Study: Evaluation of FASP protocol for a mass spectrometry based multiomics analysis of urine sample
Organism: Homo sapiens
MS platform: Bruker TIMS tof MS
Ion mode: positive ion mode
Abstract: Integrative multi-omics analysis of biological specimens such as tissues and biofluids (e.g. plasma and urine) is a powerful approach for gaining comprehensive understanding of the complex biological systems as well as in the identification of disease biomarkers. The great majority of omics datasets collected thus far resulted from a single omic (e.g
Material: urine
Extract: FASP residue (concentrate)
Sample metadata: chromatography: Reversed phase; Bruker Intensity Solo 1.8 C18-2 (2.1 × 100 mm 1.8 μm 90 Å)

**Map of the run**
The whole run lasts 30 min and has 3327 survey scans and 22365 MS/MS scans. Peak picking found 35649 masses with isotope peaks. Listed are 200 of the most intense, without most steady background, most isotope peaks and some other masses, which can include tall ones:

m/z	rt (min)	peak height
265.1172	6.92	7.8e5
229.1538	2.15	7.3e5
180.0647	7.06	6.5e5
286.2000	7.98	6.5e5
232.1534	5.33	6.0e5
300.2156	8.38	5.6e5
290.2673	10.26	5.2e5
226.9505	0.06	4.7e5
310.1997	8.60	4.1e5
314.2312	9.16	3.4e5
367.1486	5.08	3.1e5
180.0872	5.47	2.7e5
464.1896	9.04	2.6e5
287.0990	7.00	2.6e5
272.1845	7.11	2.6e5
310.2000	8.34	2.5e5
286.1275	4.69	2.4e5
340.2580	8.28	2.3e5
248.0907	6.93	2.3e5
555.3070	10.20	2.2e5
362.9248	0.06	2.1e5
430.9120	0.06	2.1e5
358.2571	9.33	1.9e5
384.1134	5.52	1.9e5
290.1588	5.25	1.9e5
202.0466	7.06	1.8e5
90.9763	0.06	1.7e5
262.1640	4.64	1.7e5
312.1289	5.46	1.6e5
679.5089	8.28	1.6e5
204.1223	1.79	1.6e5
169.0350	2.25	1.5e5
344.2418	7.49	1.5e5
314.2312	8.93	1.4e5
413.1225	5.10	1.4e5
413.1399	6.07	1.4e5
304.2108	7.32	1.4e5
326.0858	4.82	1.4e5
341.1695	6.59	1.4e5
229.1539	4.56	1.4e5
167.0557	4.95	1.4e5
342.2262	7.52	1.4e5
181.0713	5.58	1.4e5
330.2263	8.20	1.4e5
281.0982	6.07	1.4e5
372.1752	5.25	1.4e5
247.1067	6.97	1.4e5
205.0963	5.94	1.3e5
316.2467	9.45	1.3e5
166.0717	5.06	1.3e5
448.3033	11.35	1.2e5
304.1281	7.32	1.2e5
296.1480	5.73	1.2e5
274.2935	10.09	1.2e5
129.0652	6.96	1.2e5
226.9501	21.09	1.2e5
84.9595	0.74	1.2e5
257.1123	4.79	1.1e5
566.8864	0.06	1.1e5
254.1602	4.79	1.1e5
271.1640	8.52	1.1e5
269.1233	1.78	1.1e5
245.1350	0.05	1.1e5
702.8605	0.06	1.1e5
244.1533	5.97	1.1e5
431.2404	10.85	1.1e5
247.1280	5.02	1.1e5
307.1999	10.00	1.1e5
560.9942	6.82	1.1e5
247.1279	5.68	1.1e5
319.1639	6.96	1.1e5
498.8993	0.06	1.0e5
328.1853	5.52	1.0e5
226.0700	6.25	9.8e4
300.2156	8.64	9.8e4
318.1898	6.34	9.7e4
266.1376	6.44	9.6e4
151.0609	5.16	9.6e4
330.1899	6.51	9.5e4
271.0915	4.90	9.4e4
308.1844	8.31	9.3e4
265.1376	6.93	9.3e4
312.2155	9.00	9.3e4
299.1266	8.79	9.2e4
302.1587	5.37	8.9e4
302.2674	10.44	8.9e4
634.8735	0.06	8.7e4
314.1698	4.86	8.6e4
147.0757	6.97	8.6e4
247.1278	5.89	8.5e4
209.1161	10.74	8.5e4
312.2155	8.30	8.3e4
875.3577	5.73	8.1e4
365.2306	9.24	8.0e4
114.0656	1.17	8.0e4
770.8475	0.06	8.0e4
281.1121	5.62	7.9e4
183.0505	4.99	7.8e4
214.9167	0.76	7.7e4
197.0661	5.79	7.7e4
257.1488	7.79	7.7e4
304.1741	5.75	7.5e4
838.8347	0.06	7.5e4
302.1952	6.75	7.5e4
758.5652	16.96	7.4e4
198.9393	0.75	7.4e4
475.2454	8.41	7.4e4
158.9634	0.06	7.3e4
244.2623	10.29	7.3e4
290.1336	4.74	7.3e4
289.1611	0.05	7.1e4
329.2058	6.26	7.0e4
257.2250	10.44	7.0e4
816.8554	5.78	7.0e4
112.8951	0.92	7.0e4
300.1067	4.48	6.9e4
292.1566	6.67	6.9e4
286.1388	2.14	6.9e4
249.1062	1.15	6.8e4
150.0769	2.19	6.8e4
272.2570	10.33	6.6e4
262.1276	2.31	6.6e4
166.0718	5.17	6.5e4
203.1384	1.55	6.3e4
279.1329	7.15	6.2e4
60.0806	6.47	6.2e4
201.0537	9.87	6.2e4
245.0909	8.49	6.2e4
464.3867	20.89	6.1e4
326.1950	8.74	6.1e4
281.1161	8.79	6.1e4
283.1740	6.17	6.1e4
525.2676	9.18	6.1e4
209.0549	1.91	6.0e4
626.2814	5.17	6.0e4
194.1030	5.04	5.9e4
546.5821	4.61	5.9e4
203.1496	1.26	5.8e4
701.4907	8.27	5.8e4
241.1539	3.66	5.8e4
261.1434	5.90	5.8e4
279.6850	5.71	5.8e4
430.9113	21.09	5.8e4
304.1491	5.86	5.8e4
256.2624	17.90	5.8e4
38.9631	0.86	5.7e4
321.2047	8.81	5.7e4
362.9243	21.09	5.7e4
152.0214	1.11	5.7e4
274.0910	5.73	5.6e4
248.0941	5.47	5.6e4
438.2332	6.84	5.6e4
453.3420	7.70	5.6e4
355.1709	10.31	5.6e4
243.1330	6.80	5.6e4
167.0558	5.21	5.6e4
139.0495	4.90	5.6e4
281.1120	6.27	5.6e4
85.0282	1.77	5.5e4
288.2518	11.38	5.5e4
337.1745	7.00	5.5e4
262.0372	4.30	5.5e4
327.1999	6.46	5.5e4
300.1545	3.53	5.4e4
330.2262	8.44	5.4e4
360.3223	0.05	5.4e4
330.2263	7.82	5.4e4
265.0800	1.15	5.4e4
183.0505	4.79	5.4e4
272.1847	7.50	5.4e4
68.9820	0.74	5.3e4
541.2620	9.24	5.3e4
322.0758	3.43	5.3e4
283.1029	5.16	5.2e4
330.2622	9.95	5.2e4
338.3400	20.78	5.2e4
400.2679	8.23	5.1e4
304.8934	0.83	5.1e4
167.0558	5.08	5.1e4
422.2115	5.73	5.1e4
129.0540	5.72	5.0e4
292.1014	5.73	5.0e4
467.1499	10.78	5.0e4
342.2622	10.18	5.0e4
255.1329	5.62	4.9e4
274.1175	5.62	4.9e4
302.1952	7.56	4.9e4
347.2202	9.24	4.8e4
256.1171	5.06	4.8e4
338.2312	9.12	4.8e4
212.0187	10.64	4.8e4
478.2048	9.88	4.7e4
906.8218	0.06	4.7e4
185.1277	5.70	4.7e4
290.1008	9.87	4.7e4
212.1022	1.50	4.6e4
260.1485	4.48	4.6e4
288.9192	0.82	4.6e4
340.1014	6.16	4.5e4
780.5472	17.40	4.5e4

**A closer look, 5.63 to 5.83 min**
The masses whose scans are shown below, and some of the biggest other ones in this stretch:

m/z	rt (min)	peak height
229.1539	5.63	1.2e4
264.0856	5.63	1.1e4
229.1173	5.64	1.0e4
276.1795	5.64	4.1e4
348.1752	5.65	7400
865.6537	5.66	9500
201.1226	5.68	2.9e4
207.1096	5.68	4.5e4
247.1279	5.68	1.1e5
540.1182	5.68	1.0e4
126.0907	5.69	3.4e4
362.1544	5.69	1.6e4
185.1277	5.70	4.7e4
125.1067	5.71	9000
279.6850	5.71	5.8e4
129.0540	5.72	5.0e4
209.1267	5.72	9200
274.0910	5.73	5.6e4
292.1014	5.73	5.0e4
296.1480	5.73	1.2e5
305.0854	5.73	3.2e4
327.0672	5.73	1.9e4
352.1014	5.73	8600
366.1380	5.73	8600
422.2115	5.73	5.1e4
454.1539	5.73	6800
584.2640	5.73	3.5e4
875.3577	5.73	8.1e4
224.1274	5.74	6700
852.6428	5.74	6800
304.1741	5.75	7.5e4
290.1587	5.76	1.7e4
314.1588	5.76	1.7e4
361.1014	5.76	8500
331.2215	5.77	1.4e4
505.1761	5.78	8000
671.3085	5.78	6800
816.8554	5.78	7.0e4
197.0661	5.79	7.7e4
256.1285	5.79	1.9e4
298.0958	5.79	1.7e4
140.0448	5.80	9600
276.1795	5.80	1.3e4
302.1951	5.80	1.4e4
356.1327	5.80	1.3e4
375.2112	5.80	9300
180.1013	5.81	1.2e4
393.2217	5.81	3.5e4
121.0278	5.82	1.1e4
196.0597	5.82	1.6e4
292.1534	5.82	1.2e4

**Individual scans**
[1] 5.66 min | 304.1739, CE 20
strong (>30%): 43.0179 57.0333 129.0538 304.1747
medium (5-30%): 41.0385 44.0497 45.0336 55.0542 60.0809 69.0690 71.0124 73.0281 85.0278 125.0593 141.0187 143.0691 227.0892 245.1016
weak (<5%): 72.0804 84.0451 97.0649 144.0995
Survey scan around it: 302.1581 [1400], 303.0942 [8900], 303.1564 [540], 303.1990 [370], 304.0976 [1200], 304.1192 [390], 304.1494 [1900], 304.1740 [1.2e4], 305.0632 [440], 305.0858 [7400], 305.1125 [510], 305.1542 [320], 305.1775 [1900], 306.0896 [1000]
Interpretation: Ion formula C14H26NO6+; adduct and structure open. Likely class: Fatty Acyls.
Annotated peaks:
- 41.0385: C3H5+
- 43.0179: C2H3O+
- 44.0497: C2H6N+
- 45.0336: C2H5O+
- 55.0542: C4H7+
- 57.0333: C3H5O+
- 60.0809: C3H10N+
- 69.0690: C5H9+
- 71.0124: C3H3O2+
- 72.0804: C4H10N+
- 73.0281: C3H5O2+
- 85.0278: C4H5O2+
- 97.0649: C6H9O+
- 125.0593: C7H9O2+
- 129.0538: C6H9O3+
- 143.0691: C7H11O3+
- 245.1016: C11H17O6+
- 304.1747: C14H26NO6+ precursor

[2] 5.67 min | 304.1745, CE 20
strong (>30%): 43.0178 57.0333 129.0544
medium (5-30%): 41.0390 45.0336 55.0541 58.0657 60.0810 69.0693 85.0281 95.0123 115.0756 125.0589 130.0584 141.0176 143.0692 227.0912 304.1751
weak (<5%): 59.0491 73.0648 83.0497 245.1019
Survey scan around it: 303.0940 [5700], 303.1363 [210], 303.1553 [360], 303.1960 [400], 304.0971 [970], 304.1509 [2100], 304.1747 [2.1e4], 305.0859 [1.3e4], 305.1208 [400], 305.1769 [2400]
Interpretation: Ion formula C14H26NO6+; adduct and structure open. Likely class: Fatty Acyls.
Annotated peaks:
- 41.0390: C3H5+
- 43.0178: C2H3O+
- 45.0336: C2H5O+
- 55.0541: C4H7+
- 57.0333: C3H5O+
- 58.0657: C3H8N+
- 59.0491: C3H7O+
- 60.0810: C3H10N+
- 69.0693: C5H9+
- 73.0648: C4H9O+
- 83.0497: C5H7O+
- 85.0281: C4H5O2+
- 95.0123: C5H3O2+
- 115.0756: C6H11O2+
- 125.0589: C7H9O2+
- 129.0544: C6H9O3+
- 141.0176: C6H5O4+
- 143.0692: C7H11O3+
- 227.0912: C11H15O5+
- 245.1019: C11H17O6+
- 304.1751: C14H26NO6+ precursor

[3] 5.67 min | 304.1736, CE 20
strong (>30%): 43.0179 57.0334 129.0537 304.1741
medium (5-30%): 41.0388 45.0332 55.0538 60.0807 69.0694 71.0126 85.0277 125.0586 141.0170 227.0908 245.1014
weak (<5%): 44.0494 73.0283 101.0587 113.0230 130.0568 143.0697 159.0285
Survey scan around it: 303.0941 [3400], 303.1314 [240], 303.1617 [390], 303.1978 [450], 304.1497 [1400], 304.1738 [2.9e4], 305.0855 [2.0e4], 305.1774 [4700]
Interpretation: Ion formula C14H26NO6+; adduct and structure open. Likely class: Fatty Acyls.
Annotated peaks:
- 41.0388: C3H5+
- 43.0179: C2H3O+
- 44.0494: C2H6N+
- 45.0332: C2H5O+
- 55.0538: C4H7+
- 57.0334: C3H5O+
- 60.0807: C3H10N+
- 69.0694: C5H9+
- 71.0126: C3H3O2+
- 73.0283: C3H5O2+
- 85.0277: C4H5O2+
- 125.0586: C7H9O2+
- 129.0537: C6H9O3+
- 141.0170: C6H5O4+
- 143.0697: C7H11O3+
- 227.0908: C11H15O5+
- 245.1014: C11H17O6+
- 304.1741: C14H26NO6+ precursor

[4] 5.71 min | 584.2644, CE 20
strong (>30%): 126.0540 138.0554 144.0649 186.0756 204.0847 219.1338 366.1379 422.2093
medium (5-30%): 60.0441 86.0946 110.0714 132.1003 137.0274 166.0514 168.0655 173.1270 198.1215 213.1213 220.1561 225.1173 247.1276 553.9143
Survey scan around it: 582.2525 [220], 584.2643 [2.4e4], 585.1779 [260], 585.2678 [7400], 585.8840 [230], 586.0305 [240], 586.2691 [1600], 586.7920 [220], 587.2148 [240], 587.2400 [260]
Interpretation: Small ions: 168.0655 C8H10NO3+, 144.0649 C6H10NO3+, 60.0441 C2H6NO+. No confident formula. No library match.

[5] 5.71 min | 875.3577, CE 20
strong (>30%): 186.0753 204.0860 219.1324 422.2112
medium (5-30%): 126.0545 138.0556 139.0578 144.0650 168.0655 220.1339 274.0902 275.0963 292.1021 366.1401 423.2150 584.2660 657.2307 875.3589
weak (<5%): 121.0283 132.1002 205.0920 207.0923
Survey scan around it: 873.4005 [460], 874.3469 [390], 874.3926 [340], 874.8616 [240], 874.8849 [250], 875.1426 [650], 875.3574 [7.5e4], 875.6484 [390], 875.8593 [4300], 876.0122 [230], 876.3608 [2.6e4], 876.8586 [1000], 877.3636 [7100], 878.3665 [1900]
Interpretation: Ion formula probably C34H59N4O22+.
Annotated peaks:
- 121.0283: C7H5O2+
- 126.0545: C6H8NO2+
- 144.0650: C6H10NO3+
- 168.0655: C8H10NO3+
- 186.0753: C8H12NO4+
- 204.0860: C8H14NO5+
- 219.1324: C9H19N2O4+
- 274.0902: C11H16NO7+
- 292.1021: C11H18NO8+
- 875.3589: C34H59N4O22+ precursor

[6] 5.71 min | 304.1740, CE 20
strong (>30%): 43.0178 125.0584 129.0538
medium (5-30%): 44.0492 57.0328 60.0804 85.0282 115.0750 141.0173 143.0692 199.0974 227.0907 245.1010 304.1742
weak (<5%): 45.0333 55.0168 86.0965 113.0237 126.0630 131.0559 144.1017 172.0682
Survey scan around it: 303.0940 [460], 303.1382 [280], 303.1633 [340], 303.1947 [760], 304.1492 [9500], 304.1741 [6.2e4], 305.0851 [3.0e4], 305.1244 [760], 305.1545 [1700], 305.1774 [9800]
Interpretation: A weak lead: CAR 7:1;O2, C14H25NO6, [M+H]+.
Annotated peaks:
- 43.0178: C2H3O+
- 44.0492: C2H6N+
- 45.0333: C2H5O+
- 57.0328: C3H5O+
- 60.0804: C3H10N+
- 85.0282: C4H5O2+
- 86.0965: C5H12N+
- 115.0750: C6H11O2+
- 125.0584: C7H9O2+
- 129.0538: C6H9O3+
- 141.0173: C6H5O4+
- 143.0692: C7H11O3+
- 227.0907: C11H15O5+
- 245.1010: C11H17O6+
- 304.1742: C14H26NO6+ precursor

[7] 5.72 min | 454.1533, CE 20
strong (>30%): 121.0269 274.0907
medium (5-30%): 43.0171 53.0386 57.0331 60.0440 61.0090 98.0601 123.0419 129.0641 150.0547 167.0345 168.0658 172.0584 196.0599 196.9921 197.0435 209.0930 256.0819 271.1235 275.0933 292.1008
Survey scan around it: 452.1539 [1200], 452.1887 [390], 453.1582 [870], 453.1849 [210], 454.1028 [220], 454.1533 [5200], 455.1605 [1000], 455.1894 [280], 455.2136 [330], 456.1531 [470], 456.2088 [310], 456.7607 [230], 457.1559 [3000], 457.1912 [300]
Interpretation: Ion C17H28NO13+, likely [M+H]+ of C17H27NO13; structure open.
Chance of each structure for C17H29NO14 [M+H-H2O]+:
- CC(=O)NC1C(O)CC(OC2C(O)C(O)OC(CO)C2O)(C(=O)O)OC1C(O)C(O)CO (0.15)
- not listed (0.85)
Annotated peaks:
- 43.0171: C2H3O+
- 53.0386: C4H5+
- 57.0331: C3H5O+
- 60.0440: C2H6NO+
- 98.0601: C5H8NO+
- 121.0269: C7H5O2+
- 150.0547: C8H8NO2+
- 168.0658: C8H10NO3+
- 196.0599: C9H10NO4+
- 197.0435: C9H9O5+
- 274.0907: C11H16NO7+
- 292.1008: C11H18NO8+

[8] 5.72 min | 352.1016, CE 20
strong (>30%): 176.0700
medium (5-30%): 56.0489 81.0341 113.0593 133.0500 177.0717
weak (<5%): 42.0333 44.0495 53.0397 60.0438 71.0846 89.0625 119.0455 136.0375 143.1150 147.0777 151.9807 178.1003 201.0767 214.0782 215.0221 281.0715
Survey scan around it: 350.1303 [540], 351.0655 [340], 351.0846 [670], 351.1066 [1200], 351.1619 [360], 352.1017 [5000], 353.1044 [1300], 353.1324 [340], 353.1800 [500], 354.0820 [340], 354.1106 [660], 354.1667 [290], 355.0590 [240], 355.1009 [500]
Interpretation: Ion formula probably C16H18NO8+. This scan alone may not settle the call.
Annotated peaks:
- 42.0333: C2H4N+
- 56.0489: C3H6N+
- 71.0846: C5H11+
- 81.0341: C5H5O+
- 113.0593: C6H9O2+
- 133.0500: C5H9O4+
- 176.0700: C10H10NO2+

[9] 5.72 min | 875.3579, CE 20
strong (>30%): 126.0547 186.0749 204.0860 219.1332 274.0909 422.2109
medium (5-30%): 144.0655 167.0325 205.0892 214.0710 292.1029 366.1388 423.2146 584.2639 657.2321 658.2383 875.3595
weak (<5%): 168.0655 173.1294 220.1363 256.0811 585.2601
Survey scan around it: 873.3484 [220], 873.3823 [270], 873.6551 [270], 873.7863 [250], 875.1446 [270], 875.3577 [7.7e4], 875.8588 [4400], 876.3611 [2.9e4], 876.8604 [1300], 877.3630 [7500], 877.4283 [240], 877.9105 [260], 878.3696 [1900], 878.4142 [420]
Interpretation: Ion formula probably C34H59N4O22+.
Annotated peaks:
- 126.0547: C6H8NO2+
- 144.0655: C6H10NO3+
- 167.0325: C8H7O4+
- 168.0655: C8H10NO3+
- 186.0749: C8H12NO4+
- 204.0860: C8H14NO5+
- 214.0710: C9H12NO5+
- 219.1332: C9H19N2O4+
- 274.0909: C11H16NO7+
- 366.1388: C14H24NO10+
- 584.2639: C23H42N3O14+
- 657.2321: C25H41N2O18+
- 875.3595: C34H59N4O22+ precursor

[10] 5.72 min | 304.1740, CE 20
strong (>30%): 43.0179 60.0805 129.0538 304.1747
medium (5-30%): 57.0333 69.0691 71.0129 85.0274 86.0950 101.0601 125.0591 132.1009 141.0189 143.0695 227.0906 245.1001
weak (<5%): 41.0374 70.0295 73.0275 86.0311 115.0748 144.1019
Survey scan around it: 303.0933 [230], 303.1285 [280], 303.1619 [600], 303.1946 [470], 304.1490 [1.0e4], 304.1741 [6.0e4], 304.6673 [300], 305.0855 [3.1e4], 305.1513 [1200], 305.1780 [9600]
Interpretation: Ion formula C14H26NO6+; adduct and structure open. Likely class: Fatty Acyls.
Annotated peaks:
- 43.0179: C2H3O+
- 57.0333: C3H5O+
- 60.0805: C3H10N+
- 69.0691: C5H9+
- 71.0129: C3H3O2+
- 73.0275: C3H5O2+
- 85.0274: C4H5O2+
- 101.0601: C5H9O2+
- 125.0591: C7H9O2+
- 129.0538: C6H9O3+
- 132.1009: C6H14NO2+
- 143.0695: C7H11O3+
- 227.0906: C11H15O5+
- 245.1001: C11H17O6+
- 304.1747: C14H26NO6+ precursor

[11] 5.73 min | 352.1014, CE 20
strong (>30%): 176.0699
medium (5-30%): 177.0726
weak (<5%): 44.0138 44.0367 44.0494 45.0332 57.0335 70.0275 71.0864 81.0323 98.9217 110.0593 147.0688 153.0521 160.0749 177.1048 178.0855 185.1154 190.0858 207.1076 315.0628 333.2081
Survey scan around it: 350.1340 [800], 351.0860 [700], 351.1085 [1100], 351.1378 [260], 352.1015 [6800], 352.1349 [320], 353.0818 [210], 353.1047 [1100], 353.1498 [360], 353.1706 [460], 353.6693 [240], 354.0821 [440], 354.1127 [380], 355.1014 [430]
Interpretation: Ion formula probably C16H18NO8+.
Annotated peaks:
- 81.0323: C5H5O+
- 176.0699: C10H10NO2+

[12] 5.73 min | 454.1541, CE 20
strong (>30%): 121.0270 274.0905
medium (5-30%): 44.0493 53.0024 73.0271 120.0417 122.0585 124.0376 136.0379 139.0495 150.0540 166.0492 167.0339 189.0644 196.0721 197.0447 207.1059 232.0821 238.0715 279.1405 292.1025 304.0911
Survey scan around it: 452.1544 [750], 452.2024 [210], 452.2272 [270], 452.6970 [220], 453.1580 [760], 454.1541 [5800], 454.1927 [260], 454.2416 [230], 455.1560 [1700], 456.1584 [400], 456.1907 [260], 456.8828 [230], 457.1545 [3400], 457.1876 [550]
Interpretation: Ion formula C17H28NO13+; adduct and structure open. This scan alone may not settle the call.
Annotated peaks:
- 44.0493: C2H6N+
- 53.0024: C3HO+
- 121.0270: C7H5O2+
- 136.0379: C7H6NO2+
- 150.0540: C8H8NO2+
- 166.0492: C8H8NO3+
- 167.0339: C8H7O4+
- 196.0721: C10H12O4+•
- 197.0447: C9H9O5+
- 274.0905: C11H16NO7+
- 292.1025: C11H18NO8+

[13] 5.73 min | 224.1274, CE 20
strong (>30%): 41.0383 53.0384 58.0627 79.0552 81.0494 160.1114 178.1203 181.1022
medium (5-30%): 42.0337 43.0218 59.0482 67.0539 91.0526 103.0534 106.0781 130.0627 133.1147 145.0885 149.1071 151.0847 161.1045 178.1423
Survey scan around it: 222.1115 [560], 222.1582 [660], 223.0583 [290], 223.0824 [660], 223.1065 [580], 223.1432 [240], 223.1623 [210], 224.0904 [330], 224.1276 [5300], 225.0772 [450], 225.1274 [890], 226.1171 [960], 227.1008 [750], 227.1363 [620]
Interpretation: Ion formula probably C12H18NO3+.
Annotated peaks:
- 41.0383: C3H5+
- 42.0337: C2H4N+
- 53.0384: C4H5+
- 59.0482: C3H7O+
- 67.0539: C5H7+
- 103.0534: C8H7+
- 106.0781: C8H10+•
- 145.0885: C10H11N+•
- 160.1114: C11H14N+

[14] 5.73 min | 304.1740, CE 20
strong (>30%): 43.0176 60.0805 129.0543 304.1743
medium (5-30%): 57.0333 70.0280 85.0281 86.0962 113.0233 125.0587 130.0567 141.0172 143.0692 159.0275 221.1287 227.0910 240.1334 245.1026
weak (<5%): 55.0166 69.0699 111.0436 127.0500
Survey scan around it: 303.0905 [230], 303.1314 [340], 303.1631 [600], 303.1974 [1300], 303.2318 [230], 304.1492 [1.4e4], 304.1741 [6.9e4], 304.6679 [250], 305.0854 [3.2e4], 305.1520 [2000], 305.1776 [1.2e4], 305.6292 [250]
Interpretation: A weak lead: CAR 7:1;O2, C14H25NO6, [M+H]+.
Annotated peaks:
- 43.0176: C2H3O+
- 57.0333: C3H5O+
- 60.0805: C3H10N+
- 69.0699: C5H9+
- 70.0280: C3H4NO+
- 85.0281: C4H5O2+
- 86.0962: C5H12N+
- 111.0436: C6H7O2+
- 113.0233: C5H5O3+
- 125.0587: C7H9O2+
- 129.0543: C6H9O3+
- 141.0172: C6H5O4+
- 143.0692: C7H11O3+
- 159.0275: C6H7O5+
- 227.0910: C11H15O5+
- 304.1743: C14H26NO6+ precursor

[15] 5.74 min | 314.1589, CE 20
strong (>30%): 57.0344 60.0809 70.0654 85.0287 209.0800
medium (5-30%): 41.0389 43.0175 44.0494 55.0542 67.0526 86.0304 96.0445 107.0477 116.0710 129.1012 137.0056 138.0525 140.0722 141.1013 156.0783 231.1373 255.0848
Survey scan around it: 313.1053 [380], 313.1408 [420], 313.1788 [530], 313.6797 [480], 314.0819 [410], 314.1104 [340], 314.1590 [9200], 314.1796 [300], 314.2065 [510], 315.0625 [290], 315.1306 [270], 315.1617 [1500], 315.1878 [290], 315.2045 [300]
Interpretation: Ion formula probably C15H24NO6+.
Annotated peaks:
- 41.0389: C3H5+
- 43.0175: C2H3O+
- 44.0494: C2H6N+
- 55.0542: C4H7+
- 60.0809: C3H10N+
- 70.0654: C4H8N+
- 85.0287: C4H5O2+
- 96.0445: C5H6NO+
- 116.0710: C5H10NO2+
- 209.0800: C11H13O4+
- 255.0848: C12H15O6+

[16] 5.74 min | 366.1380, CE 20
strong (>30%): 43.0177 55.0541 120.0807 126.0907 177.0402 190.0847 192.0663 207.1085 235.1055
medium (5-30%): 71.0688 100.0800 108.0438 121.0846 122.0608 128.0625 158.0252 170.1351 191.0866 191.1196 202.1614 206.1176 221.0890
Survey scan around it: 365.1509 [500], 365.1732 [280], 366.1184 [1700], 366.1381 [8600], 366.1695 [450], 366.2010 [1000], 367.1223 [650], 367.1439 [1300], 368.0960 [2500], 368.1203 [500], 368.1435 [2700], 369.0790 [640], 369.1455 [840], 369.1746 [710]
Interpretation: Small ions: 126.0907 C7H12NO+, 120.0807 C8H10N+, 108.0438 C6H6NO+, 55.0541 C4H7+, 43.0177 C2H3O+. No confident formula. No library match.

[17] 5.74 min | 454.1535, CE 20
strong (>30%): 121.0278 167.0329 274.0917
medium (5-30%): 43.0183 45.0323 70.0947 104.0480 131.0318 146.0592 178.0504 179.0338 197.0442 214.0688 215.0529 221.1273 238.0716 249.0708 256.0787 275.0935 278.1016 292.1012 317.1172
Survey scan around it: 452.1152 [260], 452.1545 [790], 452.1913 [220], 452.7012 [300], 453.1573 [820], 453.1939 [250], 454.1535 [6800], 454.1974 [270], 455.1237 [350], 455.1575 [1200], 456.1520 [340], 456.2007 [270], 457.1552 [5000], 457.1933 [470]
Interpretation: Ion formula C17H28NO13+; adduct and structure open.
Annotated peaks:
- 43.0183: C2H3O+
- 45.0323: C2H5O+
- 121.0278: C7H5O2+
- 146.0592: C9H8NO+
- 167.0329: C8H7O4+
- 179.0338: C9H7O4+
- 197.0442: C9H9O5+
- 274.0917: C11H16NO7+
- 278.1016: C14H16NO5+
- 292.1012: C11H18NO8+

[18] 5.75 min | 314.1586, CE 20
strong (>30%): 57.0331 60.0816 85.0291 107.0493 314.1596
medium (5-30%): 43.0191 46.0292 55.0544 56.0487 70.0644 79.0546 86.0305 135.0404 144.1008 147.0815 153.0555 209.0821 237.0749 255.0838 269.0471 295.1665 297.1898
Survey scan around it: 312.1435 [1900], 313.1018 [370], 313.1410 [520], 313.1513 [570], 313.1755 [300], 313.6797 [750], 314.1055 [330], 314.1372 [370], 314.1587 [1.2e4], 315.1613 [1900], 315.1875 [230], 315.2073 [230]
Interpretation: Ion formula probably C15H24NO6+.
Annotated peaks:
- 46.0292: CH4NO+
- 55.0544: C4H7+
- 56.0487: C3H6N+
- 57.0331: C3H5O+
- 70.0644: C4H8N+
- 79.0546: C6H7+
- 85.0291: C4H5O2+
- 107.0493: C7H7O+
- 144.1008: C7H14NO2+
- 209.0821: C14H11NO+•
- 237.0749: C12H13O5+
- 314.1596: C15H24NO6+ precursor

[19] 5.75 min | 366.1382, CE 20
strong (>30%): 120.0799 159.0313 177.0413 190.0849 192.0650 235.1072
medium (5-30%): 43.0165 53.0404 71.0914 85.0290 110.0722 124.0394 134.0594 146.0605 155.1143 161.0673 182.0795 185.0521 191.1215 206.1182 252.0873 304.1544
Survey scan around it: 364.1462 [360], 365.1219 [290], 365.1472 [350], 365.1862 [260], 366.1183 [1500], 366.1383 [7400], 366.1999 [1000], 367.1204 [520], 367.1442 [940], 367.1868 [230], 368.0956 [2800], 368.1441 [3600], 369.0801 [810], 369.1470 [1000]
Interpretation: Small ions: 124.0394 C6H6NO2+, 120.0799 C8H10N+. No confident formula. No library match.

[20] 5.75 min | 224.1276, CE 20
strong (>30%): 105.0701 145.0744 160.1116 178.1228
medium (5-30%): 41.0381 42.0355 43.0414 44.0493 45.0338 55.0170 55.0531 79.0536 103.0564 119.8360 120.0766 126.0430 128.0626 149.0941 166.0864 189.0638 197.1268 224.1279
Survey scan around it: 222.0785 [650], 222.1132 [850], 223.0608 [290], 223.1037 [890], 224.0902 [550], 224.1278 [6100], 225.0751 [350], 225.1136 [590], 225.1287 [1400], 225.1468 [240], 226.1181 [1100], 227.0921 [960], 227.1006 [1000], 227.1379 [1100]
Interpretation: Ion formula probably C12H18NO3+.
Annotated peaks:
- 41.0381: C3H5+
- 44.0493: C2H6N+
- 45.0338: C2H5O+
- 55.0170: C3H3O+
- 55.0531: C4H7+
- 79.0536: C6H7+
- 105.0701: C8H9+
- 160.1116: C11H14N+
- 166.0864: C9H12NO2+
- 178.1228: C11H16NO+
- 224.1279: C12H18NO3+ precursor

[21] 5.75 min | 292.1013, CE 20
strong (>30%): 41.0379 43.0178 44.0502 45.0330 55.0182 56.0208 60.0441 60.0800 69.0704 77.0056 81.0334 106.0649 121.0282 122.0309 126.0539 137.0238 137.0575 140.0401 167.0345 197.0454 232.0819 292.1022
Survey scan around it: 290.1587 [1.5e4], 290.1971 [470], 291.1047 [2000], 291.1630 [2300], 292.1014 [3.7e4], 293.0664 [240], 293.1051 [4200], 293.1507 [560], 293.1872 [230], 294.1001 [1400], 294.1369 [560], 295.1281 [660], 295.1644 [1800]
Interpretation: Ion formula probably C11H18NO8+. May be an in-source fragment.
Annotated peaks:
- 41.0379: C3H5+
- 43.0178: C2H3O+
- 44.0502: C2H6N+
- 45.0330: C2H5O+
- 55.0182: C3H3O+
- 60.0441: C2H6NO+
- 60.0800: C3H10N+
- 69.0704: C5H9+
- 81.0334: C5H5O+
- 106.0649: C7H8N+
- 121.0282: C7H5O2+
- 126.0539: C6H8NO2+
- 292.1022: C11H18NO8+ precursor

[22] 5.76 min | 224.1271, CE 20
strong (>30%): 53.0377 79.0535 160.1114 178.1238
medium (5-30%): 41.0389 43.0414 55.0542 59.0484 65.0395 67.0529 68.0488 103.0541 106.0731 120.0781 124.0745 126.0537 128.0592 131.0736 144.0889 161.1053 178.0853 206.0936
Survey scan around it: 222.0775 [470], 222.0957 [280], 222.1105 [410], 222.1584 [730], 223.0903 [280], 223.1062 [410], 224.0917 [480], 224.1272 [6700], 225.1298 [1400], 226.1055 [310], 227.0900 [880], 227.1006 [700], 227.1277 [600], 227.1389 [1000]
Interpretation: Ion formula C12H18NO3+; adduct and structure open.
Annotated peaks:
- 41.0389: C3H5+
- 53.0377: C4H5+
- 55.0542: C4H7+
- 59.0484: C3H7O+
- 68.0488: C4H6N+
- 79.0535: C6H7+
- 103.0541: C8H7+
- 124.0745: C7H10NO+
- 126.0537: C6H8NO2+
- 160.1114: C11H14N+
- 178.0853: C10H12NO2+
- 206.0936: C12H14O3+•

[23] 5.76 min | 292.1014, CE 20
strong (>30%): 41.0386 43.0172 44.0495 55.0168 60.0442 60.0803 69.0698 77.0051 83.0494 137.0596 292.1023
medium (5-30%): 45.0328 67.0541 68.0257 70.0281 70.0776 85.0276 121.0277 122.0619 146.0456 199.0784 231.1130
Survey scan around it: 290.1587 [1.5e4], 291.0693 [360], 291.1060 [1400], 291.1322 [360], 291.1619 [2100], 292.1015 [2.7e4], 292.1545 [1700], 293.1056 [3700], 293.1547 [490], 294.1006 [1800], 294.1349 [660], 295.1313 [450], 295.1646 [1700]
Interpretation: Ion formula probably C11H18NO8+. May be an in-source fragment.
Annotated peaks:
- 41.0386: C3H5+
- 43.0172: C2H3O+
- 44.0495: C2H6N+
- 45.0328: C2H5O+
- 55.0168: C3H3O+
- 60.0442: C2H6NO+
- 60.0803: C3H10N+
- 67.0541: C5H7+
- 69.0698: C5H9+
- 70.0281: C3H4NO+
- 83.0494: C5H7O+
- 85.0276: C4H5O2+
- 121.0277: C7H5O2+
- 137.0596: C8H9O2+
- 292.1023: C11H18NO8+ precursor

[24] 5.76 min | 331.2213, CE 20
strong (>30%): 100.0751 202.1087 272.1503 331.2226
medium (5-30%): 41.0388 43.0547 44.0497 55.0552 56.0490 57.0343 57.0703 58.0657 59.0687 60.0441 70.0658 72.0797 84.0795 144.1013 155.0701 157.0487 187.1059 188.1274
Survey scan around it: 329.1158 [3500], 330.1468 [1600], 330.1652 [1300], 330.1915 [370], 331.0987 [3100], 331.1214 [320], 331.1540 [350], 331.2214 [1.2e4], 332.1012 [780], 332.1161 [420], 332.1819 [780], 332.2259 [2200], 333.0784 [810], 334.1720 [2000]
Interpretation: Small ions: 155.0701 C8H11O3+, 144.1013 C7H14NO2+, 100.0751 C5H10NO+, 60.0441 C2H6NO+, 56.0490 C3H6N+, 44.0497 C2H6N+, 43.0547 C3H7+, 41.0388 C3H5+. No confident formula. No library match.

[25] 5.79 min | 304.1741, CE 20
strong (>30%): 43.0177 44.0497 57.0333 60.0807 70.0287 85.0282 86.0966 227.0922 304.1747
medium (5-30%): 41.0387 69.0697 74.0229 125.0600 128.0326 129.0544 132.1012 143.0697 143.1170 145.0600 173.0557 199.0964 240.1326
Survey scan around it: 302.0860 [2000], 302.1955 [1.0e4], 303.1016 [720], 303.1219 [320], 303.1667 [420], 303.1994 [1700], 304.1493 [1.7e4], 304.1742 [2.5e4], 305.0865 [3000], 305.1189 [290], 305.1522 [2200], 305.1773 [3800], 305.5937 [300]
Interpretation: [M+H]+ of CAR 7:1;O2, C14H25NO6 (rule-based lipid annotation).
Annotated peaks:
- 41.0387: C3H5+
- 43.0177: C2H3O+
- 44.0497: C2H6N+
- 57.0333: C3H5O+
- 60.0807: C3H10N+
- 69.0697: C5H9+
- 70.0287: C3H4NO+
- 74.0229: C2H4NO2+
- 85.0282: C4H5O2+
- 86.0966: C5H12N+
- 125.0600: C7H9O2+
- 129.0544: C6H9O3+
- 132.1012: C6H14NO2+
- 143.0697: C7H11O3+
- 199.0964: C10H15O4+
- 304.1747: C14H26NO6+ precursor

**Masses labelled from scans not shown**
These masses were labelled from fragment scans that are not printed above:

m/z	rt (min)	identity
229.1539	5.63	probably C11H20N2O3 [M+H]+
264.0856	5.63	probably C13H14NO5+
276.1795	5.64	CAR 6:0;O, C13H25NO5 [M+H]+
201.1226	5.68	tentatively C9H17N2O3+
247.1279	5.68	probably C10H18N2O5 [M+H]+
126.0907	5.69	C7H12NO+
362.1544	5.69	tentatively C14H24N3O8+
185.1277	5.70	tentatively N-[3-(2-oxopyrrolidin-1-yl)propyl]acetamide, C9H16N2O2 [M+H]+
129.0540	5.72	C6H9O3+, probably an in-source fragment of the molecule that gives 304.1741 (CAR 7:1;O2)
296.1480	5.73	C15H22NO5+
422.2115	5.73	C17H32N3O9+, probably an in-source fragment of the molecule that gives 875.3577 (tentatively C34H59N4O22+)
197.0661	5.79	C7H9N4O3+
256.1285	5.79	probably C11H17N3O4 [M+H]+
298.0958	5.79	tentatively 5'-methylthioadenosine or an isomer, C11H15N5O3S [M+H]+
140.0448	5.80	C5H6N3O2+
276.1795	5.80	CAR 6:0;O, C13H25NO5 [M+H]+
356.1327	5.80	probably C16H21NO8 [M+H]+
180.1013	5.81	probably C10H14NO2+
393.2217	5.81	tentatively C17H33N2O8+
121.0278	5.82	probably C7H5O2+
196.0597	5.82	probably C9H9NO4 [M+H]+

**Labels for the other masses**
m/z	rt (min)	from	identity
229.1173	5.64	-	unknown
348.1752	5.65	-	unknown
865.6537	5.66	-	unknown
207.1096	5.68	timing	probably [M+Na]+ of the molecule that gives 185.1277 (tentatively N-[3-(2-oxopyrrolidin-1-yl)propyl]acetamide)
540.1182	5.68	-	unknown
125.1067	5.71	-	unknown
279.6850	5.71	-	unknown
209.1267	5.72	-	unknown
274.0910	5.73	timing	probably an in-source fragment of the molecule that gives 875.3577 (tentatively C34H59N4O22+)
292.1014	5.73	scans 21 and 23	tentatively C11H18NO8+
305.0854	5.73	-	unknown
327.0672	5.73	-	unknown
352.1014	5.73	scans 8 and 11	tentatively C16H18NO8+
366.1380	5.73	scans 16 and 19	unknown
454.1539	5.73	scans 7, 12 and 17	probably C17H27NO13 [M+H]+
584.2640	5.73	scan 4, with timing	probably an in-source fragment of the molecule that gives 875.3577 (tentatively C34H59N4O22+)
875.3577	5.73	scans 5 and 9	tentatively C34H59N4O22+
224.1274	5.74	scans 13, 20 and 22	tentatively C12H18NO3+
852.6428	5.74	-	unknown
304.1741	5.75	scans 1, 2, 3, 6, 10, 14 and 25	CAR 7:1;O2, C14H25NO6 [M+H]+
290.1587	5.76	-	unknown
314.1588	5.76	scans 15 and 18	tentatively C15H24NO6+
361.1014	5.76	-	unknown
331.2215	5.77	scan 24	unknown
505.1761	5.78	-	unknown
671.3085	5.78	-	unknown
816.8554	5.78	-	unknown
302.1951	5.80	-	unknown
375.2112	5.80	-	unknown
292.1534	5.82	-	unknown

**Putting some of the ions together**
- At 5.70 min, 2 masses probably come from one molecule, tentatively N-[3-(2-oxopyrrolidin-1-yl)propyl]acetamide (C9H16N2O2): 185.1277 [M+H]+ and 207.1096 [M+Na]+.
- At 5.75 min, 2 masses probably come from one molecule, CAR 7:1;O2 (C14H25NO6): 304.1741 [M+H]+ and 129.0540 fragment.